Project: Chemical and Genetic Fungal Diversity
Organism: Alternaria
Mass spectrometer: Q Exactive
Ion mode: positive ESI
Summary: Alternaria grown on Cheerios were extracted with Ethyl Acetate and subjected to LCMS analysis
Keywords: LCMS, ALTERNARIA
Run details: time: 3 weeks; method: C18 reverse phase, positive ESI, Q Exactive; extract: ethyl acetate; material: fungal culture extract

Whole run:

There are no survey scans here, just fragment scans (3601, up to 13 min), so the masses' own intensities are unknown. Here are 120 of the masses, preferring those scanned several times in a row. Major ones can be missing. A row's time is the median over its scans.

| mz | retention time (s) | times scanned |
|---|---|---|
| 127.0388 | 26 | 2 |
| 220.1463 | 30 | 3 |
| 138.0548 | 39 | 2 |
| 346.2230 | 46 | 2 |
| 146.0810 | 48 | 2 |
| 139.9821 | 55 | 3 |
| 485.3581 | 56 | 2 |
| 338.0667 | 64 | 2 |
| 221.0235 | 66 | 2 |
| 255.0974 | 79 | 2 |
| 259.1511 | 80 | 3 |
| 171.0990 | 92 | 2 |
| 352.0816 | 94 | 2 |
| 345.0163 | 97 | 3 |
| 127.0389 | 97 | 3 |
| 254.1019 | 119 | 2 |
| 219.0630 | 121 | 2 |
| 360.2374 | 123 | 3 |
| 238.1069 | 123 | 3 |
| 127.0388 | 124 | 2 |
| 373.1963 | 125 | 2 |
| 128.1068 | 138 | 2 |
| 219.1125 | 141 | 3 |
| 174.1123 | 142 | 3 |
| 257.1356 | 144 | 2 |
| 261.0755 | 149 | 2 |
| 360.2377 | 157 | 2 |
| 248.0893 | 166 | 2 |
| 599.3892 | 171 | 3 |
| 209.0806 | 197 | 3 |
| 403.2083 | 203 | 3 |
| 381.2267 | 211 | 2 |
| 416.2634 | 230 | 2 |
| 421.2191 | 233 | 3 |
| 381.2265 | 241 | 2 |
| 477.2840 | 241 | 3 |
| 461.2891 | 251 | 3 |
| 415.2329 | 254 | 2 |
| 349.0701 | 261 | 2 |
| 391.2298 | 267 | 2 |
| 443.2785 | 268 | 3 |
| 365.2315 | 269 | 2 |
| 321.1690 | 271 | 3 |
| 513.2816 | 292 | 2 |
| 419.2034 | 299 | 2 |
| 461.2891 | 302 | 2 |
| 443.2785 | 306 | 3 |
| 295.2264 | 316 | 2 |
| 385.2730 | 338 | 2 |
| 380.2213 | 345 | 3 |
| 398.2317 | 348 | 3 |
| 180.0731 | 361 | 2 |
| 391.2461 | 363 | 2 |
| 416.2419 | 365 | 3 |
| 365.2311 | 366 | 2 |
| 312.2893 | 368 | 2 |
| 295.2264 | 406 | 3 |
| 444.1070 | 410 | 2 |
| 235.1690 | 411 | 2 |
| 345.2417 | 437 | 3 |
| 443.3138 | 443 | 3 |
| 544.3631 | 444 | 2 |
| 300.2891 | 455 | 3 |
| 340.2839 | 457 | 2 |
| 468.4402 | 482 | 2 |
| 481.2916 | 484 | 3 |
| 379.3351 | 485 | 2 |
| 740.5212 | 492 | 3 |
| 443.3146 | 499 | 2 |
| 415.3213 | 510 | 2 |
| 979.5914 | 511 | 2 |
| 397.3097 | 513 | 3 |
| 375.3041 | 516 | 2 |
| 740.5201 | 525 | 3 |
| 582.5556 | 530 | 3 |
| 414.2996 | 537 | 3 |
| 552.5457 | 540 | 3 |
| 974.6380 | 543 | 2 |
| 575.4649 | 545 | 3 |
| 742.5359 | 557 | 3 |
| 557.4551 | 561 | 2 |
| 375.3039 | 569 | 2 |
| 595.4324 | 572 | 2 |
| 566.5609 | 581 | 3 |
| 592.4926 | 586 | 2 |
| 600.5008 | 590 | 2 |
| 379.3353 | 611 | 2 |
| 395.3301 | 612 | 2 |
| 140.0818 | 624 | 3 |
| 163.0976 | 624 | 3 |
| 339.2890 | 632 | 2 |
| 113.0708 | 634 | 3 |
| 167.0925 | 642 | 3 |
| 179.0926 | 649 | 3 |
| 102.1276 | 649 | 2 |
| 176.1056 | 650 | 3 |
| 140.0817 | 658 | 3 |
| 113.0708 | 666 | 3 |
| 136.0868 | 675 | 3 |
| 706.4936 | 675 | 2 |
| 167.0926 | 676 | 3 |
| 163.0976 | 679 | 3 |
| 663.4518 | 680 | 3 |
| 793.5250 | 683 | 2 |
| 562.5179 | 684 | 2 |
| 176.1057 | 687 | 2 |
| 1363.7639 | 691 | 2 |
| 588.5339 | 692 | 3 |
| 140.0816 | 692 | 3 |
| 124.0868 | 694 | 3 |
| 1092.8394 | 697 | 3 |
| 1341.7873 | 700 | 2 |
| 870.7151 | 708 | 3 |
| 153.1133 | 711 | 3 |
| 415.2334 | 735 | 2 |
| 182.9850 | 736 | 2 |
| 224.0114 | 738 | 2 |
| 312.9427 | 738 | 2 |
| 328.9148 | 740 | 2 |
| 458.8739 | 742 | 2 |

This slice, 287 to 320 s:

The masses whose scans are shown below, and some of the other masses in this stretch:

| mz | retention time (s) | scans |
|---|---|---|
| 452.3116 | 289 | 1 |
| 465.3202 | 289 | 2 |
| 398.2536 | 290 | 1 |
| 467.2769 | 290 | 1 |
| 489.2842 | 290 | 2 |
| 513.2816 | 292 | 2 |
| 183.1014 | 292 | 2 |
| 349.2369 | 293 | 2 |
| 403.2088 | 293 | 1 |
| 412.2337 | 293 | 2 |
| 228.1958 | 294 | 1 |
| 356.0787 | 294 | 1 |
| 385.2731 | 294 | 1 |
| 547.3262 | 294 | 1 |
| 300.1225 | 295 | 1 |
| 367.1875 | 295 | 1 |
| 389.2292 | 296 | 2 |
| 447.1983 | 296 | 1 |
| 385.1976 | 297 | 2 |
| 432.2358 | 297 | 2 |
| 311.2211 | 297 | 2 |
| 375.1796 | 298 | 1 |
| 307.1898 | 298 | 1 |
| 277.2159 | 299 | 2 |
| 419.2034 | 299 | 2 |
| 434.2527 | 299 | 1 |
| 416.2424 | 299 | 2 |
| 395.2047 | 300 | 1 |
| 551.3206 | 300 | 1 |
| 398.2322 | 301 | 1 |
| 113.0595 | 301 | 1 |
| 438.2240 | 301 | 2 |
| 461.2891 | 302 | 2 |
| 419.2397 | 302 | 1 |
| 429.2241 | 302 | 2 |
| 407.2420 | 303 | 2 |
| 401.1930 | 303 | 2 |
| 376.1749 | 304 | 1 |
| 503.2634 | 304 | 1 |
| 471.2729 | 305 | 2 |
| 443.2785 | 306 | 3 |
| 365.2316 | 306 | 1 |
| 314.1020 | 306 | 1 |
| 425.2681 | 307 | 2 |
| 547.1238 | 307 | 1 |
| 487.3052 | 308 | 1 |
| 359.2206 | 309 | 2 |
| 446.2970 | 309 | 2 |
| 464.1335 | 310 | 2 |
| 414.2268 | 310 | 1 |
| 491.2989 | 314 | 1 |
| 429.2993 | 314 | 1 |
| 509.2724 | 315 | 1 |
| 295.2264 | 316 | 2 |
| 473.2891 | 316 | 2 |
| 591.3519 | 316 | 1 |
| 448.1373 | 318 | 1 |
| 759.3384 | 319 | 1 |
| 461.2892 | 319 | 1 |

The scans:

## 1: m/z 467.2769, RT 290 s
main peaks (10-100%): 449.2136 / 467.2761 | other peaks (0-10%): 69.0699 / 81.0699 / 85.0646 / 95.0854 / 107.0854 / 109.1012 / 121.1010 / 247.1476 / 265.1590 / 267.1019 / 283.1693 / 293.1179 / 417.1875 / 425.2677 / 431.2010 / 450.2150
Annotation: Ion C27H40NaO5+, likely [M+Na]+ of C27H40O5; structure open. Another ion of the same compound would help confirm this. Estimated probability 0.84.
Assigned peaks:
467.2761 C27H40NaO5+ precursor
425.2677 C27H37O4+
283.1693 C19H23O2+
265.1590 C19H21O+
247.1476 C19H19+
109.1012 C8H13+
107.0854 C8H11+
95.0854 C7H11+
85.0646 C5H9O+
81.0699 C6H9+
69.0699 C5H9+

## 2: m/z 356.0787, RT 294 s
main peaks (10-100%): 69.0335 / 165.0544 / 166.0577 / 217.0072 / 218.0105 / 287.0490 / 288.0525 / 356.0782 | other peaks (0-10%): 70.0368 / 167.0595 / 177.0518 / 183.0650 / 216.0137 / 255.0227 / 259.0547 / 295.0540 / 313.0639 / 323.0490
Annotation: Reads as metal adduct ion. Estimated probability 0.51.

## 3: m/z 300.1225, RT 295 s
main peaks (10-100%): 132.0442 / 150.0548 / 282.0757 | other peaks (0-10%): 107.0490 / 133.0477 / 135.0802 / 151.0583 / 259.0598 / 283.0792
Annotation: Ion C17H18NO4+, likely [M+H]+ of C17H17NO4; structure open. Estimated probability 0.86.
Assigned peaks:
150.0548 C8H8NO2+
135.0802 C9H11O+
132.0442 C8H6NO+
107.0490 C7H7O+

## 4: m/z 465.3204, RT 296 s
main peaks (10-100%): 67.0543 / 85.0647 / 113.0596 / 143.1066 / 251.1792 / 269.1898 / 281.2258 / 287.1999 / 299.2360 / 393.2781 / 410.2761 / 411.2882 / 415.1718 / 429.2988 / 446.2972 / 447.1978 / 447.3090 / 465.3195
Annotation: Ion C27H45O6+, likely [M+H]+ of C27H44O6; structure open. Estimated probability 0.82.
Assigned peaks:
465.3195 C27H45O6+ precursor
447.3090 C27H43O5+ loss of H2O
429.2988 C27H41O4+ loss of 2 H2O
411.2882 C27H39O3+ loss of 3 H2O
393.2781 C27H37O2+
299.2360 C21H31O+
287.1999 C19H27O2+
251.1792 C19H23+
143.1066 C8H15O2+
113.0596 C6H9O2+
85.0647 C5H9O+
67.0543 C5H7+

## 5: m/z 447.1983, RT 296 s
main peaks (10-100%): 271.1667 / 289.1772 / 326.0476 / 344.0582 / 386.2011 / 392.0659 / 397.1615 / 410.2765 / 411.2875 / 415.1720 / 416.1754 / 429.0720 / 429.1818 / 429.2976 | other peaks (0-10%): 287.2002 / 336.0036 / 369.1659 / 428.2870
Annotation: Ion C22H32NaO8+, likely [M+Na]+ of C22H32O8; structure open.

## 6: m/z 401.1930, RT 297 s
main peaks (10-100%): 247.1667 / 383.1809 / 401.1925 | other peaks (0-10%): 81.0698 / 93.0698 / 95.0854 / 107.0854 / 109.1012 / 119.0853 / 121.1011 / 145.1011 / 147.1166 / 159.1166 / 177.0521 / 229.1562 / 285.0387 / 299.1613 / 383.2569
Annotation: Ion C21H30NaO6+, likely [M+Na]+ of C21H30O6; structure open. Estimated probability 0.95.
Assigned peaks:
401.1925 C21H30NaO6+ precursor
299.1613 C17H24NaO3+
247.1667 C14H24NaO2+
229.1562 C14H22NaO+
177.0521 C8H10NaO3+
159.1166 C12H15+
147.1166 C11H15+
145.1011 C11H13+
119.0853 C9H11+
109.1012 C8H13+
107.0854 C8H11+
95.0854 C7H11+
93.0698 C7H9+
81.0698 C6H9+

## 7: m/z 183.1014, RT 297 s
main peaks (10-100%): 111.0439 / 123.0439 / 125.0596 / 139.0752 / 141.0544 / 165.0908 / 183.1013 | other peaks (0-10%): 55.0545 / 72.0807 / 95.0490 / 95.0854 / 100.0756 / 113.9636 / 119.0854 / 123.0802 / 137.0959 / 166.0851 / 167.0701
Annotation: Ion C10H15O3+, likely [M+H]+ of C10H14O3; structure open. Estimated probability 0.87.
Assigned peaks:
183.1013 C10H15O3+ precursor
167.0701 C9H11O3+ loss of CH4
165.0908 C10H13O2+ loss of H2O
141.0544 C7H9O3+ loss of C3H6
139.0752 C8H11O2+ loss of C2H4O
137.0959 C9H13O+ loss of CH2O2
125.0596 C7H9O2+ loss of C3H6O
123.0802 C8H11O+ loss of C2H4O2
123.0439 C7H7O2+ loss of C3H8O
119.0854 C9H11+ loss of CH2O2 + H2O
111.0439 C6H7O2+ loss of C4H8O
95.0854 C7H11+ loss of C3H4O3
95.0490 C6H7O+ loss of C4H8O2
55.0545 C4H7+

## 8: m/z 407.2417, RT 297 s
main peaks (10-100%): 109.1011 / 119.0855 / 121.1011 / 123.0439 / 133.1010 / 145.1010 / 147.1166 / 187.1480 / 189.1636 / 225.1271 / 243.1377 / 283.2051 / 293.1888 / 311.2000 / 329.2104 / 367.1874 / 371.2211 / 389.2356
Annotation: Mass differences fit 2 H2O to 371.2211. Fragments with one fitting formula: 147.1166 C11H15+, 145.1010 C11H13+, 133.1010 C10H13+, 123.0439 C7H7O2+, 119.0855 C9H11+, 109.1011 C8H13+. Formula candidates: C23H35O6+ 0.47. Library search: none. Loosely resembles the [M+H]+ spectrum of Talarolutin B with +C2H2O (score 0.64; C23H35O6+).

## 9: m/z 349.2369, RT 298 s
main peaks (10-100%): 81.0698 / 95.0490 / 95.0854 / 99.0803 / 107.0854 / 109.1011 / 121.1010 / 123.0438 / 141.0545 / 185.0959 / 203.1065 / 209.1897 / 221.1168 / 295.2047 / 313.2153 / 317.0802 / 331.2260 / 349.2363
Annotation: Ion formula C21H33O4+; adduct and structure open. Estimated probability 1.00.
Assigned peaks:
349.2363 C21H33O4+ precursor
331.2260 C21H31O3+ loss of H2O
313.2153 C21H29O2+ loss of 2 H2O
295.2047 C21H27O+ loss of 3 H2O
221.1168 C13H17O3+
209.1897 C14H25O+
203.1065 C13H15O2+
185.0959 C13H13O+
141.0545 C7H9O3+
123.0438 C7H7O2+
109.1011 C8H13+
107.0854 C8H11+
99.0803 C6H11O+
95.0854 C7H11+
95.0490 C6H7O+
81.0698 C6H9+

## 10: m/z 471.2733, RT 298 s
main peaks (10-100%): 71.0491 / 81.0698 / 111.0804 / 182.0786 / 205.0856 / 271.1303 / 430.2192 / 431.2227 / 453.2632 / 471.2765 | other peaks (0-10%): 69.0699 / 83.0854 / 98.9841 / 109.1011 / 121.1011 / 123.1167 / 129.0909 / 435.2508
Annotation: Ion formula C28H39O6+; adduct and structure open. This scan alone may not settle the call. Estimated probability 0.95.
Assigned peaks:
471.2765 C28H39O6+ precursor
453.2632 C28H37O5+ loss of H2O
205.0856 C12H13O3+
129.0909 C7H13O2+
123.1167 C9H15+
111.0804 C7H11O+
109.1011 C8H13+
83.0854 C6H11+
81.0698 C6H9+
71.0491 C4H7O+
69.0699 C5H9+

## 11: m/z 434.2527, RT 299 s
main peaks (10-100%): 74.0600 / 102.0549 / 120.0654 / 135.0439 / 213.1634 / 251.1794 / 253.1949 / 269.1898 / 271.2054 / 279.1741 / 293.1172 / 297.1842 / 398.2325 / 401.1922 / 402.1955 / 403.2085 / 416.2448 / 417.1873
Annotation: Ion C24H36NO6+, likely [M+H]+ of C24H35NO6; structure open. Estimated probability 0.86.
Assigned peaks:
398.2325 C24H32NO4+ loss of 2 H2O
297.1842 C20H25O2+
271.2054 C19H27O+
269.1898 C19H25O+
253.1949 C19H25+
251.1794 C19H23+
213.1634 C16H21+
135.0439 C8H7O2+
120.0654 C4H10NO3+
102.0549 C4H8NO2+
74.0600 C3H8NO+

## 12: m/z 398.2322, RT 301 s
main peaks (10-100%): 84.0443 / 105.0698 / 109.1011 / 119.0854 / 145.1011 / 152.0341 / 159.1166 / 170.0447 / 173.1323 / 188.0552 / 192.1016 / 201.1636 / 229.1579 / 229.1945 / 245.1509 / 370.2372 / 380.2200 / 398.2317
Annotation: Ion C24H32NO4+, likely [M+H]+ of C24H31NO4; structure open. Estimated probability 0.75.
Assigned peaks:
398.2317 C24H32NO4+ precursor
370.2372 C23H32NO3+ loss of CO
229.1945 C17H25+
229.1579 C16H21O+
201.1636 C15H21+
192.1016 C11H14NO2+
173.1323 C13H17+
170.0447 C7H8NO4+
159.1166 C12H15+
152.0341 C7H6NO3+
145.1011 C11H13+
119.0854 C9H11+
109.1011 C8H13+
105.0698 C8H9+
84.0443 C4H6NO+

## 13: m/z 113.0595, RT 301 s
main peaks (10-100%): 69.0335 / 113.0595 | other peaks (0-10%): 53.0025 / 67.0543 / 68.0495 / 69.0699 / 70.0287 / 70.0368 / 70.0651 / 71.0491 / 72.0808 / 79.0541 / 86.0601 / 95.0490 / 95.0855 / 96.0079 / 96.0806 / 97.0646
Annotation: Ion formula C6H9O2+; adduct and structure open. Estimated probability 1.00.
Assigned peaks:
113.0595 C6H9O2+ precursor
95.0490 C6H7O+ loss of H2O
69.0699 C5H9+ loss of CO2
69.0335 C4H5O+ loss of C2H4O
67.0543 C5H7+ loss of CH2O2
Ranked candidates for C6H10O3 [M+H-H2O]+:
(Hydroxyethyl)methacrylate, C=C(C)C(=O)OCCO, p=39%
none of these, p=61%

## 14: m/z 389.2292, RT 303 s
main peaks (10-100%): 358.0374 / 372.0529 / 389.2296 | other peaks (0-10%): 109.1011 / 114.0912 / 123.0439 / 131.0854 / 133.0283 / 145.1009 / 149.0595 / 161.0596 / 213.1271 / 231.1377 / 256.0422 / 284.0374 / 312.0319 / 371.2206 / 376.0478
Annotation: Ion formula C21H34NaO5+; adduct and structure open. This scan alone may not settle the call.

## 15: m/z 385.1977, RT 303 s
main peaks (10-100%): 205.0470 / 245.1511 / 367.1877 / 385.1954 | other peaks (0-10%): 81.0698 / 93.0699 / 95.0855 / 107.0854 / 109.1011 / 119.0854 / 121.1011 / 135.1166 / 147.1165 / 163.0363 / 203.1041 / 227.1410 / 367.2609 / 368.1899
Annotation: Mass differences fit H2O to 367.1877. Fragments with one fitting formula: 147.1165 C11H15+, 135.1166 C10H15+, 119.0854 C9H11+, 109.1011 C8H13+, 107.0854 C8H11+, 95.0855 C7H11+, 93.0699 C7H9+, 81.0698 C6H9+. Formula candidates: C21H30NaO5+ 0.13. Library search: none.

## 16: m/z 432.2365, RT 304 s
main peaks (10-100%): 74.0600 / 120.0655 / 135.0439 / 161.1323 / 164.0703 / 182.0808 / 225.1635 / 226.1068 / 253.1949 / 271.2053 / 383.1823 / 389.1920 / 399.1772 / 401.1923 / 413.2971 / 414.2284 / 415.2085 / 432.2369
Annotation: Ion C24H34NO6+, likely [M+H]+ of C24H33NO6; structure open. This scan alone may not settle the call. Estimated probability 0.83.
Assigned peaks:
432.2369 C24H34NO6+ precursor
414.2284 C24H32NO5+ loss of H2O
271.2053 C19H27O+
253.1949 C19H25+
226.1068 C11H16NO4+
225.1635 C17H21+
182.0808 C9H12NO3+
164.0703 C9H10NO2+
161.1323 C12H17+
135.0439 C8H7O2+
120.0655 C4H10NO3+
74.0600 C3H8NO+

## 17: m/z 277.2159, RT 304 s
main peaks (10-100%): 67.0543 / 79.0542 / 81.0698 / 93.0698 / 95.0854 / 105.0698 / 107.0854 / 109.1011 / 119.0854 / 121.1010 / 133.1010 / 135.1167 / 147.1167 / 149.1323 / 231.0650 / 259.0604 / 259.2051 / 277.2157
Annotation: Level 4: C18H29O2+.
Assigned peaks:
277.2157 C18H29O2+ precursor
259.2051 C18H27O+ loss of H2O
149.1323 C11H17+
147.1167 C11H15+
135.1167 C10H15+
133.1010 C10H13+
119.0854 C9H11+
109.1011 C8H13+
107.0854 C8H11+
105.0698 C8H9+
95.0854 C7H11+
93.0698 C7H9+
81.0698 C6H9+
79.0542 C6H7+
67.0543 C5H7+

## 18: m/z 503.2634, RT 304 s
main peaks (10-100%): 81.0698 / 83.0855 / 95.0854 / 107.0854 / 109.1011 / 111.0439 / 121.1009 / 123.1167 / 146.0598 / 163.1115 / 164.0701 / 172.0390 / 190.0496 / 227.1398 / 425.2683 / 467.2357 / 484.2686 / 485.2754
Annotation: Best ion formula, uncertain: C28H39O8+. This scan alone may not settle the call. Estimated probability 0.74.
Assigned peaks:
425.2683 C27H37O4+ loss of CH2O4
163.1115 C11H15O+
123.1167 C9H15+
111.0439 C6H7O2+
109.1011 C8H13+
107.0854 C8H11+
95.0854 C7H11+
83.0855 C6H11+
81.0698 C6H9+

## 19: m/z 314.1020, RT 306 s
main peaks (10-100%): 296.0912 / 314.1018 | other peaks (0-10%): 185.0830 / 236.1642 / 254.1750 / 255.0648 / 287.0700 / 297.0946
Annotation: Ion C17H16NO5+, likely [M+H]+ of C17H15NO5; structure open. Estimated probability 0.83.
Assigned peaks:
314.1018 C17H16NO5+ precursor
296.0912 C17H14NO4+ loss of H2O

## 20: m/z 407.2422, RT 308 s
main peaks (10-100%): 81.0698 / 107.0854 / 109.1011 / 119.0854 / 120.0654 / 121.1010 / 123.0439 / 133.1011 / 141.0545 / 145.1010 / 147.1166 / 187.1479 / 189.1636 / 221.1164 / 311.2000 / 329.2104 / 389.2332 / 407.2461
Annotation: Fragments with one fitting formula: 147.1166 C11H15+, 145.1010 C11H13+, 141.0545 C7H9O3+, 133.1011 C10H13+, 123.0439 C7H7O2+, 120.0654 C4H10NO3+, 119.0854 C9H11+, 109.1011 C8H13+, 107.0854 C8H11+, 81.0698 C6H9+. No confident formula. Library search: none.

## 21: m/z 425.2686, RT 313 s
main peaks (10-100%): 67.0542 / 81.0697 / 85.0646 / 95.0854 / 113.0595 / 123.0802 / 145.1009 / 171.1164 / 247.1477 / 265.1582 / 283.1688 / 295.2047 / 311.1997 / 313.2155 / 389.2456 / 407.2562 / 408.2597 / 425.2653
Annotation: Fragments with one fitting formula: 171.1164 C13H15+, 145.1009 C11H13+, 123.0802 C8H11O+, 113.0595 C6H9O2+, 95.0854 C7H11+, 85.0646 C5H9O+, 81.0697 C6H9+, 67.0542 C5H7+. No confident formula. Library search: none.

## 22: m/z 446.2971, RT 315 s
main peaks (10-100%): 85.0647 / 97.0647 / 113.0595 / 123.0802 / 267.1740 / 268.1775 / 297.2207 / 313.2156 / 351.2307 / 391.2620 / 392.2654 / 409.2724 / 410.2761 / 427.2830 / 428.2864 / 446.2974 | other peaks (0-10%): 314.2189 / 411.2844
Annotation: Ion C27H41O5+, likely [M+H]+ of C27H40O5; structure open. What was isolated is the M+1 isotope of that ion. Estimated probability 0.78.

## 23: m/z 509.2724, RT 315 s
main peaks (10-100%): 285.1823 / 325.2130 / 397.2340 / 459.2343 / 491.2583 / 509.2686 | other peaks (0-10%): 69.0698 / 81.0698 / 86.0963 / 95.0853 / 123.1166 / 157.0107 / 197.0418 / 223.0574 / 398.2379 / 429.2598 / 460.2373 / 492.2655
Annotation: Fragments with one fitting formula: 123.1166 C9H15+, 95.0853 C7H11+, 86.0963 C5H12N+, 81.0698 C6H9+, 69.0698 C5H9+. No confident formula. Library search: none.

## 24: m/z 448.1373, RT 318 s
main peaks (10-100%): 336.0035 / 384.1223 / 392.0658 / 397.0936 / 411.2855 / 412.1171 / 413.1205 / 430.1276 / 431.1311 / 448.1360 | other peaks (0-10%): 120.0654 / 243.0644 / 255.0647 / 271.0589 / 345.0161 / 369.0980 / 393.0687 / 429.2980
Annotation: Mass differences fit H2O to 430.1276, 2 H2O to 412.1171, CH2O2 + H2O to 384.1223. Fragments with one fitting formula: 120.0654 C4H10NO3+. No confident formula. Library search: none.

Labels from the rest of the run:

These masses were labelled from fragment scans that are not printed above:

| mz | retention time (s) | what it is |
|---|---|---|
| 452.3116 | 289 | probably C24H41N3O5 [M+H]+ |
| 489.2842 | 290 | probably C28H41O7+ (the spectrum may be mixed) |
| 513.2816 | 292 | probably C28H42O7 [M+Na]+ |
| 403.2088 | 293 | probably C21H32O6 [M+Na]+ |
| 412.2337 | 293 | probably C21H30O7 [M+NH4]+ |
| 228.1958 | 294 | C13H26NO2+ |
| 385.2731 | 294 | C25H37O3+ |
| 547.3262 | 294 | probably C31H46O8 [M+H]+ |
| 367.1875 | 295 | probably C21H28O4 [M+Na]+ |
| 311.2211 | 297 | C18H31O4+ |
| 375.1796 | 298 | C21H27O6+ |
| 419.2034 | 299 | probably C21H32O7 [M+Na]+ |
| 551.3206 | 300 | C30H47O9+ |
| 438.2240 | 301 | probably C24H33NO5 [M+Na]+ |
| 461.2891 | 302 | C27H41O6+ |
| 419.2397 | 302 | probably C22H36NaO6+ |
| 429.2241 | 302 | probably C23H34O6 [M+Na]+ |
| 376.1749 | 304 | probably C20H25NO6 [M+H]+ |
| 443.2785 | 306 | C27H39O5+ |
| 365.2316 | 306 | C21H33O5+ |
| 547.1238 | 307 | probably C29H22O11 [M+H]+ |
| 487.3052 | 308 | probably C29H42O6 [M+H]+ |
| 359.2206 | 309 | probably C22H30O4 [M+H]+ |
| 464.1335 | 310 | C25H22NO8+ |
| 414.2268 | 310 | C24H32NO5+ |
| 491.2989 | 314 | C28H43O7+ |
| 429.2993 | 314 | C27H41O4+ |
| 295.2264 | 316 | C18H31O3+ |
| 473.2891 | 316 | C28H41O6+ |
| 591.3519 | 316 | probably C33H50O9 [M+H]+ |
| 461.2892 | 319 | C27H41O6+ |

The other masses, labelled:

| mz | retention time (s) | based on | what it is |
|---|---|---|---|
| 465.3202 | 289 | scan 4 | probably C27H44O6 [M+H]+ |
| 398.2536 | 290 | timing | probably [M+NH4]+ of the molecule that gives 403.2088 (C21H32O6) |
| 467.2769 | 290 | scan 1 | probably C27H40O5 [M+Na]+ |
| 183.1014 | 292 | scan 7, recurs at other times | probably C10H14O3 [M+H]+ (perhaps background, or a peak's tail) |
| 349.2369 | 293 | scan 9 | C21H33O4+ |
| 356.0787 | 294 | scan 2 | probably a metal adduct ion |
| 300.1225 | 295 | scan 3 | probably C17H17NO4 [M+H]+ |
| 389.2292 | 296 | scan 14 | probably C21H34NaO5+ |
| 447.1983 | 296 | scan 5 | probably C22H32O8 [M+Na]+ |
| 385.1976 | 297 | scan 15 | not assigned |
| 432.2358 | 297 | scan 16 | probably C24H33NO6 [M+H]+ |
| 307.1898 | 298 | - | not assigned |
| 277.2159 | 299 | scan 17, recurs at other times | C18H29O2+ (perhaps background, or a peak's tail) |
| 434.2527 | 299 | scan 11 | probably C24H35NO6 [M+H]+ |
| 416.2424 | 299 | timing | probably [M+H]+ of the molecule that gives 438.2240 (C24H33NO5) |
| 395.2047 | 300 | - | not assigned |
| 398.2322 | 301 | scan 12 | probably C24H31NO4 [M+H]+ |
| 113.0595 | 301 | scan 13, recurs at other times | C6H9O2+ (perhaps background, or a peak's tail) |
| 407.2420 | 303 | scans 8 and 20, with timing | probably [M+H]+ of the molecule that gives 429.2241 (C23H34O6) |
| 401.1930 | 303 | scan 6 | probably C21H30O6 [M+Na]+ |
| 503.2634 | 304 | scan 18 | tentatively C28H39O8+ |
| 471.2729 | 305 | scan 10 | probably C28H39O6+ |
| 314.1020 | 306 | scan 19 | probably C17H15NO5 [M+H]+ |
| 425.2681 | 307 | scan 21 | not assigned |
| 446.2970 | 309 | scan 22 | perhaps an isotope peak of C27H41O5+ |
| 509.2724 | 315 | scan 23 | not assigned |
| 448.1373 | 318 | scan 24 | not assigned |
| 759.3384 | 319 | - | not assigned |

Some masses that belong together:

- At 293 s, 2 masses probably come from one molecule, C21H32O6: 403.2088 [M+Na]+ and 398.2536 [M+NH4]+.
- At 301 s, 2 masses probably come from one molecule, C24H33NO5: 438.2240 [M+Na]+ and 416.2424 [M+H]+.
- At 302 s, 2 masses probably come from one molecule, C23H34O6: 429.2241 [M+Na]+ and 407.2420 [M+H]+.